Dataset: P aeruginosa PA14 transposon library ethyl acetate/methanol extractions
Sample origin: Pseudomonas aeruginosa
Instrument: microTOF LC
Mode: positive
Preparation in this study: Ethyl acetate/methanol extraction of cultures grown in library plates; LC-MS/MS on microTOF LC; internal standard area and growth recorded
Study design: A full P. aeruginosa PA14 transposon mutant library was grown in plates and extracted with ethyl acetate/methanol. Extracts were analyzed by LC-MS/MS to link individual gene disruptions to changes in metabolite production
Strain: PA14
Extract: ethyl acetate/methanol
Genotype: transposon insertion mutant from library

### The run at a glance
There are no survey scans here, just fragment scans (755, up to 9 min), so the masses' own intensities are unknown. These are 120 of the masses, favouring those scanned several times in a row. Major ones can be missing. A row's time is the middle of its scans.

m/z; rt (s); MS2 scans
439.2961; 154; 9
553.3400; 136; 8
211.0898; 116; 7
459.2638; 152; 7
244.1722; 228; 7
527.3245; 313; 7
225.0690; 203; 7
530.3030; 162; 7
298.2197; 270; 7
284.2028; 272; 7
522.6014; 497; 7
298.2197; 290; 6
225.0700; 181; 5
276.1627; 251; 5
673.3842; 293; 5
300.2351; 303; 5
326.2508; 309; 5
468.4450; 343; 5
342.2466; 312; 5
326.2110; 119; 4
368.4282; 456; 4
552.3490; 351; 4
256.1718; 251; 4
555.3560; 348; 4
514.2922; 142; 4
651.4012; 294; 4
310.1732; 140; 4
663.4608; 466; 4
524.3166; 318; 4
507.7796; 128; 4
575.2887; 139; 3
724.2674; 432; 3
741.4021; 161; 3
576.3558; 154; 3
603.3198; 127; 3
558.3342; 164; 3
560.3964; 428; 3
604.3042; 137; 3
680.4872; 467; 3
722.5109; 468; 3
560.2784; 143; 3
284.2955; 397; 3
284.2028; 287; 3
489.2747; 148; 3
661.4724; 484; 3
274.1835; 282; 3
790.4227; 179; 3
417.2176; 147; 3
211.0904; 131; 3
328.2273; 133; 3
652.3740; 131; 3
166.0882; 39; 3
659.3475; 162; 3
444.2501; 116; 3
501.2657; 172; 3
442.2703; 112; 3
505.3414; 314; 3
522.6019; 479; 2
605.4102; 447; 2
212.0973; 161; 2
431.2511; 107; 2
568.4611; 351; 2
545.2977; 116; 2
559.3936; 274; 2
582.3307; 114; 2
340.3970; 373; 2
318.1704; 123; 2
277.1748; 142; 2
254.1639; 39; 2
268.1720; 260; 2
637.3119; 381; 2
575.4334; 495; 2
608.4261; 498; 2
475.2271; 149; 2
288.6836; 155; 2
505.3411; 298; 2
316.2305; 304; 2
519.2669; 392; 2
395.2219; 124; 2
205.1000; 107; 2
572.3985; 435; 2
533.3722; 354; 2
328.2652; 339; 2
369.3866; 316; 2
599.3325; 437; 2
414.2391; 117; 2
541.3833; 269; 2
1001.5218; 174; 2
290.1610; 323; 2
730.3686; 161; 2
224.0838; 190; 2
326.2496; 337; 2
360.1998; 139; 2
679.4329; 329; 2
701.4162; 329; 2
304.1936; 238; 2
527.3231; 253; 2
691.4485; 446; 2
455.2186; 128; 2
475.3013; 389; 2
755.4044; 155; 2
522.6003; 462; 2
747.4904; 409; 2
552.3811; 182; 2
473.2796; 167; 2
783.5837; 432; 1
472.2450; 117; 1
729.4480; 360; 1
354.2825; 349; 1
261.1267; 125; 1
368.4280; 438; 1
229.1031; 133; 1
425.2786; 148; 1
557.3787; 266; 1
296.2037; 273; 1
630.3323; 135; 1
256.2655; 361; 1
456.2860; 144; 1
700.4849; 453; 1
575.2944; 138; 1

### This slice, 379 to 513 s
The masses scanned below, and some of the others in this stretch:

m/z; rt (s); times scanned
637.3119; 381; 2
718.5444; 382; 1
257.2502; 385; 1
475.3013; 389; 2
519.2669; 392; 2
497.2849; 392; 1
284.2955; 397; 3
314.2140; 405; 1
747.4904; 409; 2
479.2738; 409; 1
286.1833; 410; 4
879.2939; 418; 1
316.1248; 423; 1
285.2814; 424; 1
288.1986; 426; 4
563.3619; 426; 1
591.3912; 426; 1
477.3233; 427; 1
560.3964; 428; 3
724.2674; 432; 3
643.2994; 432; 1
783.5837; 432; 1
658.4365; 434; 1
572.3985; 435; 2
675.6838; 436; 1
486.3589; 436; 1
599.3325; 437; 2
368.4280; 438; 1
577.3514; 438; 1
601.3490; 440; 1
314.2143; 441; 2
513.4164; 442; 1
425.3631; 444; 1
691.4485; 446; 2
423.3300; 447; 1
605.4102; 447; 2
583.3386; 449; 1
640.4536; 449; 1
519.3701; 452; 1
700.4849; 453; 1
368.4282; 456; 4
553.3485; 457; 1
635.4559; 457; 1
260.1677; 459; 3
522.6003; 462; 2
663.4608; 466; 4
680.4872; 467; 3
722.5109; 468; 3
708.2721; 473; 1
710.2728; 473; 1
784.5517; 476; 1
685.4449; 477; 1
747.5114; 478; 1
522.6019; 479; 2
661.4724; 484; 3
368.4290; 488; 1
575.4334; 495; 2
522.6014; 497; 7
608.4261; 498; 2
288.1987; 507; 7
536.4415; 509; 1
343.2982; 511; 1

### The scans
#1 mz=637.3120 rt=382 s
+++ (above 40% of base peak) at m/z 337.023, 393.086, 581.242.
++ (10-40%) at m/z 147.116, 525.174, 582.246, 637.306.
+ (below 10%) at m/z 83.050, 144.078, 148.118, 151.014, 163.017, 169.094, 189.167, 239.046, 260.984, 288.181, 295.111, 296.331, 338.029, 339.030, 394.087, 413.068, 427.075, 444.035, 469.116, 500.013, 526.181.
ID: Best ion formula, uncertain: C33H51O8P2+.
Ranked candidates for C33H50O8P2 [M+H]+:
CC(C)(C)c1ccc(OP2(=O)OCC3(CO2)COP(=O)(Oc2ccc(C(C)(C)C)cc2C(C)(C)C)OC3)c(C(C)(C)C)c1: 47%
not listed: 53%
Peak formulas, by exact mass:
637.306 precursor
581.242 C29H43O8P2+ loss of C4H8
525.174 C25H35O8P2+ loss of C8H16
469.116 C21H27O8P2+ loss of C12H24
393.086 C15H23O8P2+
260.984 C12H7O3P2+
151.014 C4H8O4P+
147.116 C11H15+

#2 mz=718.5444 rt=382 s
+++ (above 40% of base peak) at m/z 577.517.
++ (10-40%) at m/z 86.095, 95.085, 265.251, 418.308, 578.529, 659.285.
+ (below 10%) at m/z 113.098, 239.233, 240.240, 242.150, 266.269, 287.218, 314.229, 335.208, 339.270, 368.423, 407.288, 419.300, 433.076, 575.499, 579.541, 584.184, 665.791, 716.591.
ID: Likely formula C39H76NO8P ([M+H]+, ion C39H77NO8P+). Likely class: Glycerophospholipids.
Peak formulas, by exact mass:
579.541 C37H71O4+ loss of C2H6NO4P
578.529 C33H73NO4P+ loss of C6H4O4
577.517 C37H69O4+ loss of C2H8NO4P
418.308 C22H45NO4P+
368.423 C25H54N+
314.229 C17H32NO4+
287.218 C16H31O4+
265.251 C18H33O+
242.150 C9H25NO4P+
95.085 C7H11+
86.095 C5H12N+

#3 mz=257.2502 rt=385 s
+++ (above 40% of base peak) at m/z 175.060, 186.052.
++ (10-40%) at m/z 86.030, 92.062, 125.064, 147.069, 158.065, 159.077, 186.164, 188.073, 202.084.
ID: Best ion formula, uncertain: C16H33O2+. A better scan would help confirm this. Much of the strong signal is not assigned to this ion.

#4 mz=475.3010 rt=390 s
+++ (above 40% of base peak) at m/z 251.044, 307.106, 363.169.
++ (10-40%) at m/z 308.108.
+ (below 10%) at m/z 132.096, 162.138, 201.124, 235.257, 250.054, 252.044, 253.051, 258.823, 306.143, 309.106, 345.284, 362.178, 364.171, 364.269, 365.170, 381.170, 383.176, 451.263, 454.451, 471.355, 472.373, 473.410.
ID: Likely formula C28H43O4P ([M+H]+, ion C28H44O4P+). Likely class: Organic phosphoric acids and derivatives.
Peak formulas, by exact mass:
363.169 C20H28O4P+ loss of C8H16
307.106 C16H20O4P+ loss of C12H24
251.044 C12H12O4P+

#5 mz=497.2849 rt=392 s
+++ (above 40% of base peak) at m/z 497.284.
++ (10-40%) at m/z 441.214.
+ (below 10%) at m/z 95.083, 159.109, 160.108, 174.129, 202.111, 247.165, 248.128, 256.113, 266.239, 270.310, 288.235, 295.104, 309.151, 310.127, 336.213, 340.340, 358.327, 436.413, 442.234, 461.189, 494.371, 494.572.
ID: Comes out with scan 4, and the two masses fit one molecule, C28H43O4P, as [M+H]+ there and [M+Na]+ here. That would make the ion C28H43NaO4P+.

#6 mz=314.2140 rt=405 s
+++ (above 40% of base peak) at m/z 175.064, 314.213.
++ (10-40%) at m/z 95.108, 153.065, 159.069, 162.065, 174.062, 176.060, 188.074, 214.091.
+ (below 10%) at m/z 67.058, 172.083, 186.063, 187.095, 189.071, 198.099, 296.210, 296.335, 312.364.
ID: Best ion formula, uncertain: C20H28NO2+. A better scan would help confirm this.

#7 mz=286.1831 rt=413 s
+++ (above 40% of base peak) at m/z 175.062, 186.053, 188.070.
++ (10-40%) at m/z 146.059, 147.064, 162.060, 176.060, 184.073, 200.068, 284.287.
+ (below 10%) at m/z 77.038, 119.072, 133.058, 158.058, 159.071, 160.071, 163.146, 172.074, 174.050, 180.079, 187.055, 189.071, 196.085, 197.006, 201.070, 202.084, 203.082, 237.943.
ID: Likely calcium adduct ion: CaC15H29NNa+.

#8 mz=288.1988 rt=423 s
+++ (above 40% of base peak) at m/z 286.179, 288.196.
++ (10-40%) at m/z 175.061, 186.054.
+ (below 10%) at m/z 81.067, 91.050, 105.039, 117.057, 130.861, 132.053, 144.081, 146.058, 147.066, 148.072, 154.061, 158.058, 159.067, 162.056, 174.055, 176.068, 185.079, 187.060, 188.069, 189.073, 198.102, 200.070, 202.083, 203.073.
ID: Composition C18H26NO2+; not identified further.

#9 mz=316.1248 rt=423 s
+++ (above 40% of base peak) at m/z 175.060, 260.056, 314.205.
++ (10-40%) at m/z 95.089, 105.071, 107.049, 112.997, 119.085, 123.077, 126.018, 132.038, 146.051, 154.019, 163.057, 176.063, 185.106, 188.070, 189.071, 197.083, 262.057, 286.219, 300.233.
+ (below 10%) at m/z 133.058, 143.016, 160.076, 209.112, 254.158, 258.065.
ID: Likely Bumetrizole, Cc1cc(-n2nc3ccc(Cl)cc3n2)c(O)c(C(C)(C)C)c1 or a close isomer (C17H18ClN3O, [M+H]+). A better scan would help confirm this.
Ranked candidates for C17H18ClN3O [M+H]+:
Bumetrizole, Cc1cc(-n2nc3ccc(Cl)cc3n2)c(O)c(C(C)(C)C)c1: 45%
not listed: 55%
Peak formulas, by exact mass:
260.056 C13H11ClN3O+ loss of C4H8
258.065 C15H13ClNO+ loss of C2H6N2
197.083 C10H14ClN2+ loss of C7H5NO
189.071 C15H9+
185.106 C12H13N2+ loss of C5H6ClNO
160.076 C10H10NO+ loss of C7H9ClN2
119.085 C9H11+ loss of C8H8ClN3O
107.049 C7H7O+
105.071 C8H9+

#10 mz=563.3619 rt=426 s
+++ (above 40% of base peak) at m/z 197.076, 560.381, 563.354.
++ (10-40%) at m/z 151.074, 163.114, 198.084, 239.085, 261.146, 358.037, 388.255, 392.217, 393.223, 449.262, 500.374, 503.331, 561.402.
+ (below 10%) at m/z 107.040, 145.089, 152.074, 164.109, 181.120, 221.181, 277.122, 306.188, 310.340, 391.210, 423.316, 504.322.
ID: Best ion formula, uncertain: C30H52NaO8+. A better scan would help confirm this.

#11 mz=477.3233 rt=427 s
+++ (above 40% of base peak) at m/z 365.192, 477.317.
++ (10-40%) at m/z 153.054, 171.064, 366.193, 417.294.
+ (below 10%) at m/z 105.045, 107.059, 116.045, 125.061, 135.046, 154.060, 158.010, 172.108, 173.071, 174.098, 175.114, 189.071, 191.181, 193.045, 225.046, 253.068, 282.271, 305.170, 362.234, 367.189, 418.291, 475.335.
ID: Likely formula C26H46O6 ([M+Na]+, ion C26H46NaO6+). A better scan would help confirm this.
Peak formulas, by exact mass:
477.317 precursor
417.294 C24H42NaO4+ loss of C2H4O2
365.192 C18H30NaO6+ loss of C8H16
305.170 C16H26NaO4+ loss of C10H20O2
193.045 C8H10NaO4+
191.181 C14H23+
125.061 C7H9O2+

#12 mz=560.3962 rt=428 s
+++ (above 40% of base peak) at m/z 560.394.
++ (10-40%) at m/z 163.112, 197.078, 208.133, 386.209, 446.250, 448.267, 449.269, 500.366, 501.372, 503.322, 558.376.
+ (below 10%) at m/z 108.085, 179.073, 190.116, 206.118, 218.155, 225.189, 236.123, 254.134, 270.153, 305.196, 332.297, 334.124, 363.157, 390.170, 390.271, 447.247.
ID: Likely formula C31H55NO6 ([M+Na]+, ion C31H55NNaO6+). A better scan would help confirm this.
Peak formulas, by exact mass:
560.394 precursor
500.366 C29H51NNaO4+ loss of C2H4O2
448.267 C23H39NNaO6+ loss of C8H16
446.250 C23H37NNaO6+ loss of C8H18
334.124 C15H21NNaO6+
332.297 C22H38NO+
305.196 C15H29O6+
254.134 C11H21NNaO4+
218.155 C14H20NO+
206.118 C12H16NO2+
197.078 C8H14NaO4+
163.112 C11H15O+

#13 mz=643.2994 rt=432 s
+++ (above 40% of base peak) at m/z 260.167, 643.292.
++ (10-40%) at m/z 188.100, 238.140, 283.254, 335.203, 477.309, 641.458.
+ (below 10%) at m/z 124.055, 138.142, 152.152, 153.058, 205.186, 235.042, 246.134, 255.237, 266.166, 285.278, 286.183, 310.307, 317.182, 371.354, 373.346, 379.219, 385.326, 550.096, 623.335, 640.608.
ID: Likely formula C33H50O7P2 ([M+Na]+, ion C33H50NaO7P2+). Another ion of the same compound would help confirm this.
Peak formulas, by exact mass:
643.292 precursor
285.278 C18H37O2+

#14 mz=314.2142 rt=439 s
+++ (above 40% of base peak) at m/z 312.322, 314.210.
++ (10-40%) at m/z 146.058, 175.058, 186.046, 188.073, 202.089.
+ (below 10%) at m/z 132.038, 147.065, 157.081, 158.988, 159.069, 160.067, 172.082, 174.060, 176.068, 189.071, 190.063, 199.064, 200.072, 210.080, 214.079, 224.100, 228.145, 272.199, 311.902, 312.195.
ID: Best ion formula, uncertain: C20H28NO2+. A better scan would help confirm this. Much of the strong signal is not assigned to this ion.

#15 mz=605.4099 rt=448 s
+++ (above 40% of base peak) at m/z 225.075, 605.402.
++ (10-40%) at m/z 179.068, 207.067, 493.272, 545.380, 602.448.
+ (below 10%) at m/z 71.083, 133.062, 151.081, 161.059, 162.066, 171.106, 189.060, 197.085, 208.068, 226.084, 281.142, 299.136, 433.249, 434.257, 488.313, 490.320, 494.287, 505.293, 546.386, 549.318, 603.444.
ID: Best ion formula, uncertain: C33H58NaO8+.
Peak formulas, by exact mass:
605.402 precursor
545.380 C31H54NaO6+ loss of C2H4O2
493.272 C25H42NaO8+ loss of C8H16
207.067 C11H11O4+
133.062 C7H10NaO+

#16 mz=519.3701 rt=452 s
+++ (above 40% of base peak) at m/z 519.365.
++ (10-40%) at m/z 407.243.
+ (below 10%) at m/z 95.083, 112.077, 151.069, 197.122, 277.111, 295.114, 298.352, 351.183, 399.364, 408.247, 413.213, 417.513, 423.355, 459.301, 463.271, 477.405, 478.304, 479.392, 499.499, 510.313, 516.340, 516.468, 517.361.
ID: Best ion formula, uncertain: C29H52NaO6+. A better scan would help confirm this.
Peak formulas, by exact mass:
423.355 C28H48NaO+ loss of CH4O5
407.243 C21H36NaO6+ loss of C8H16
295.114 C13H20NaO6+

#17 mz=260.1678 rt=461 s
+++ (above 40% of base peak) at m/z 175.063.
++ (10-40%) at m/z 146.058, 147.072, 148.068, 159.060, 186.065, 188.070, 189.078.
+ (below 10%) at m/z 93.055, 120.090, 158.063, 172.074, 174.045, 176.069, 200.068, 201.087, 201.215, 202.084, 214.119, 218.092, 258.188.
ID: Likely formula C16H21NO2 ([M+H]+, ion C16H22NO2+).
Ranked candidates for C16H21NO2 [M+H]+:
2-heptyl-3-hydroxy-4(1H)-Quinolone, CCCCCCCc1nc2ccccc2c(O)c1O: 37%
not listed: 63%
Peak formulas, by exact mass:
202.084 C12H12NO2+ loss of C4H10
188.070 C11H10NO2+ loss of C5H12
172.074 C11H10NO+ loss of C5H12O
146.058 C9H8NO+ loss of C7H14O

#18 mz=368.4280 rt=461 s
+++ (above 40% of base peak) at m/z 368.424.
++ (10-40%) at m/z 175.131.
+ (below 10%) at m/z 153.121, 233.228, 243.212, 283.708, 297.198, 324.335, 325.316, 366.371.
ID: Best ion formula, uncertain: C25H54N+. A better scan would help confirm this.

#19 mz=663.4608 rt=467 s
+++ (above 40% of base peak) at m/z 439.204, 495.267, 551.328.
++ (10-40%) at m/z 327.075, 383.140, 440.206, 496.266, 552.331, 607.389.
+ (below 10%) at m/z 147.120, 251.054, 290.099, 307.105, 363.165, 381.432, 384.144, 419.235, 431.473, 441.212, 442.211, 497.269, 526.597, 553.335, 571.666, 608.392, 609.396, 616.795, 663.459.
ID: Likely Tris(2,4-di-tert-butylphenyl)phosphate, CC(C)(C)c1ccc(OP(=O)(Oc2ccc(C(C)(C)C)cc2C(C)(C)C)Oc2ccc(C(C)(C)C)cc2C(C)(C)C)c(C(C)(C)C)c1 (C42H63O4P, [M+H]+). Likely class: Organic phosphoric acids and derivatives.
Ranked candidates for C42H63O4P [M+H]+:
Tris(2,4-di-tert-butylphenyl)phosphate, CC(C)(C)c1ccc(OP(=O)(Oc2ccc(C(C)(C)C)cc2C(C)(C)C)Oc2ccc(C(C)(C)C)cc2C(C)(C)C)c(C(C)(C)C)c1: 84%
not listed: 16%
Peak formulas, by exact mass:
663.459 precursor
607.389 C38H56O4P+ loss of C4H8
551.328 C34H48O4P+ loss of C8H16
495.267 C30H40O4P+ loss of C12H24
439.204 C26H32O4P+
383.140 C22H24O4P+
327.075 C18H16O4P+

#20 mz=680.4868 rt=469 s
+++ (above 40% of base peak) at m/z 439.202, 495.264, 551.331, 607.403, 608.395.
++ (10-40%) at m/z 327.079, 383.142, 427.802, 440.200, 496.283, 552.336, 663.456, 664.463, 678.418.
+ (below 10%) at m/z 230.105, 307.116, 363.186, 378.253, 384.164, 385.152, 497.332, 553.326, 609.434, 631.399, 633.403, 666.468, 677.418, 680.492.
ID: Appears at about the same time as scan 19, and the two masses fit one molecule, C42H63O4P, as [M+H]+ there and [M+NH4]+ here. Tentatively Tris(2,4-di-tert-butylphenyl)phosphate, CC(C)(C)c1ccc(OP(=O)(Oc2ccc(C(C)(C)C)cc2C(C)(C)C)Oc2ccc(C(C)(C)C)cc2C(C)(C)C)c(C(C)(C)C)c1 (C42H63O4P, [M+NH4]+). A better scan would help confirm this.
Ranked candidates for C42H63O4P [M+NH4]+:
Tris(2,4-di-tert-butylphenyl)phosphate, CC(C)(C)c1ccc(OP(=O)(Oc2ccc(C(C)(C)C)cc2C(C)(C)C)Oc2ccc(C(C)(C)C)cc2C(C)(C)C)c(C(C)(C)C)c1: 63%
not listed: 37%
Peak formulas, by exact mass:
666.468 C41H65NO4P+ loss of CH2
663.456 C42H64O4P+ loss of NH3
551.331 C34H48O4P+ loss of C8H19N
495.264 C30H40O4P+ loss of C12H27N
440.200 C25H31NO4P+
439.202 C26H32O4P+
385.152 C22H26O4P+
383.142 C22H24O4P+

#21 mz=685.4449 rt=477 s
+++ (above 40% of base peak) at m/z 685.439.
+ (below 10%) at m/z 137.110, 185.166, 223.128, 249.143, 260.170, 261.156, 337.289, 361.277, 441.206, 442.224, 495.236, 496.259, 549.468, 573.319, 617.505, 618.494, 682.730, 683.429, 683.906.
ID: Best ion formula, uncertain: C42H63NaO4P+. Another ion of the same compound would help confirm this.

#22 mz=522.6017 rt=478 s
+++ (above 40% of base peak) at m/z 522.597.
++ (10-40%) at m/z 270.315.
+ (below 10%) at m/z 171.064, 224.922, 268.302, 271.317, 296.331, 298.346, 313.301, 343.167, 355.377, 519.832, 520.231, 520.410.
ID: Best ion formula, uncertain: C36H76N+.

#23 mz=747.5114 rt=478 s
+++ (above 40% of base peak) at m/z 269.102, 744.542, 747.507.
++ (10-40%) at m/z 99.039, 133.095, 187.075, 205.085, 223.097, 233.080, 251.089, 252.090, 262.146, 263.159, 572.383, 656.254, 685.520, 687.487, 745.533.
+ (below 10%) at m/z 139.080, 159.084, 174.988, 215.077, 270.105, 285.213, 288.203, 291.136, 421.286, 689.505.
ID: Best ion formula, uncertain: C43H71O10+. A better scan would help confirm this.
Peak formulas, by exact mass:
747.507 precursor
689.505 C41H69O8+ loss of C2H2O2
687.487 C41H67O8+ loss of C2H4O2
291.136 C20H19O2+
269.102 C13H17O6+
251.089 C13H15O5+
233.080 C13H13O4+
223.097 C12H15O4+
215.077 C6H15O8+
205.085 C12H13O3+
187.075 C12H11O2+
174.988 C5H3O7+

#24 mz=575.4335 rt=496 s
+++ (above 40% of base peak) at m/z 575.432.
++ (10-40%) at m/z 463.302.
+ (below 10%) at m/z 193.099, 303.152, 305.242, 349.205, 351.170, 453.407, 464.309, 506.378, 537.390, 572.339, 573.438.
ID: Best ion formula, uncertain: C33H60NaO6+. A better scan would help confirm this.
Ranked candidates for C33H60O6 [M+Na]+:
tris(2-ethylhexyl) cyclohexane-1,2,4-tricarboxylate, CCCCC(CC)COC(=O)C1CCC(C(=O)OCC(CC)CCCC)C(C(=O)OCC(CC)CCCC)C1: 19%
tris(2-ethylhexyl) cyclohexane-1,3,5-tricarboxylate, CCCCC(CC)COC(=O)C1CC(C(=O)OCC(CC)CCCC)CC(C(=O)OCC(CC)CCCC)C1: 6%
not listed: 75%
Peak formulas, by exact mass:
575.432 precursor
463.302 C25H44NaO6+ loss of C8H16
305.242 C18H34NaO2+

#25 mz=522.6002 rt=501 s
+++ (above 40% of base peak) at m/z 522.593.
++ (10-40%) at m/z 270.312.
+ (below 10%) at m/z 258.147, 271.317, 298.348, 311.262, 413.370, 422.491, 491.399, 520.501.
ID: Best ion formula, uncertain: C36H76N+. A better scan would help confirm this.

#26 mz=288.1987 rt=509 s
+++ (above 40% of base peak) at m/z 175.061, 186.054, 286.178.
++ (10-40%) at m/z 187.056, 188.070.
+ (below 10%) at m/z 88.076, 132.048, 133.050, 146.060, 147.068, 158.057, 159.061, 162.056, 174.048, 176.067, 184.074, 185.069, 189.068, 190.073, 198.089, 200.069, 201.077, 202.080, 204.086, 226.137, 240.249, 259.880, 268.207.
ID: Composition C18H26NO2+; not identified further.

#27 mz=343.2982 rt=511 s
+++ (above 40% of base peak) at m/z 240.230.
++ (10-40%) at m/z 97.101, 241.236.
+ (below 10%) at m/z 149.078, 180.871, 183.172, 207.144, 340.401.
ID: Best ion formula, uncertain: C19H39N2O3+. A better scan would help confirm this.
Peak formulas, by exact mass:
240.230 C15H30NO+ loss of C4H9NO2
183.172 C12H23O+ loss of C7H16N2O2
97.101 C7H13+

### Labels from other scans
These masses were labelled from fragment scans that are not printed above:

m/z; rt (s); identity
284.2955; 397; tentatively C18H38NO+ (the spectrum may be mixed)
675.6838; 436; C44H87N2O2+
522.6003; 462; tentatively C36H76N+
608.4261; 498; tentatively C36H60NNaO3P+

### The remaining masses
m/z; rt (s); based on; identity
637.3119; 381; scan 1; tentatively C33H51O8P2+
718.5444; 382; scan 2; probably C39H76NO8P [M+H]+
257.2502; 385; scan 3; tentatively C16H33O2+ (the spectrum may be mixed)
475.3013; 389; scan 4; probably C28H43O4P [M+H]+
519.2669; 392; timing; probably [M+2Na-H]+ of the molecule that gives 475.3013 (C28H43O4P)
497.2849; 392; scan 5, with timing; probably [M+Na]+ of the molecule that gives 475.3013 (C28H43O4P)
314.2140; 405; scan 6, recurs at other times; tentatively C20H28NO2+ (perhaps background, or a peak's tail)
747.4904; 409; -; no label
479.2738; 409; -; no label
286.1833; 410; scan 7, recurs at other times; probably a calcium adduct ion (perhaps background, or a peak's tail)
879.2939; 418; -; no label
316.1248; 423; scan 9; likely Bumetrizole or an isomer, C17H18ClN3O [M+H]+, usually a lab contaminant
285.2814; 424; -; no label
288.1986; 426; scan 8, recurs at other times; probably C18H26NO2+ (perhaps background, or a peak's tail)
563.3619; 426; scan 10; tentatively C30H52NaO8+
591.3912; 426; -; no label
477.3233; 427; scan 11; probably C26H46O6 [M+Na]+
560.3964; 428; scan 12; probably C31H55NO6 [M+Na]+
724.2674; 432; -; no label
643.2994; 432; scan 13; probably C33H50O7P2 [M+Na]+
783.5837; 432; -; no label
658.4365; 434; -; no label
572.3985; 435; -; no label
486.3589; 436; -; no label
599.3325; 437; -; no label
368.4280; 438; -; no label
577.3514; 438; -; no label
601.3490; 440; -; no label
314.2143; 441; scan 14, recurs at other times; tentatively C20H28NO2+ (the spectrum may be mixed) (perhaps background, or a peak's tail)
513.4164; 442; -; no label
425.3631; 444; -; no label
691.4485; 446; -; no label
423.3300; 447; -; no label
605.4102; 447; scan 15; tentatively C33H58NaO8+
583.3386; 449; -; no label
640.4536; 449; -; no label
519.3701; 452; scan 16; tentatively C29H52NaO6+
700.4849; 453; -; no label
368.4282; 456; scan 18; tentatively C25H54N+
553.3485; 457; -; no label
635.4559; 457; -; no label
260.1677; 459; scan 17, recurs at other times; probably C16H21NO2 [M+H]+ (perhaps background, or a peak's tail)
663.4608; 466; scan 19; likely Tris(2,4-di-tert-butylphenyl)phosphate, C42H63O4P [M+H]+, usually a lab contaminant
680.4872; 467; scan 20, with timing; probably [M+NH4]+ of the molecule that gives 663.4608 (likely Tris(2,4-di-tert-butylphenyl)phosphate), usually a lab contaminant
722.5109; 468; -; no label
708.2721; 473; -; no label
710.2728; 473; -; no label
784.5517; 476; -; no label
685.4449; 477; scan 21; tentatively C42H63NaO4P+
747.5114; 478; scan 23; tentatively C43H71O10+
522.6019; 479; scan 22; tentatively C36H76N+
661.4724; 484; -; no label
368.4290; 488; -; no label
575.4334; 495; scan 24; tentatively C33H60NaO6+
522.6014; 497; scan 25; tentatively C36H76N+
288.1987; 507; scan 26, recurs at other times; probably C18H26NO2+ (perhaps background, or a peak's tail)
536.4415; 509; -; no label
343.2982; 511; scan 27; tentatively C19H39N2O3+

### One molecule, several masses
- At 389 s, 3 masses probably come from one molecule, C28H43O4P: 475.3013 [M+H]+, 497.2849 [M+Na]+ and 519.2669 [M+2Na-H]+.
- At 466 s, 2 masses probably come from one molecule, likely Tris(2,4-di-tert-butylphenyl)phosphate (C42H63O4P), usually a lab contaminant: 663.4608 [M+H]+ and 680.4872 [M+NH4]+.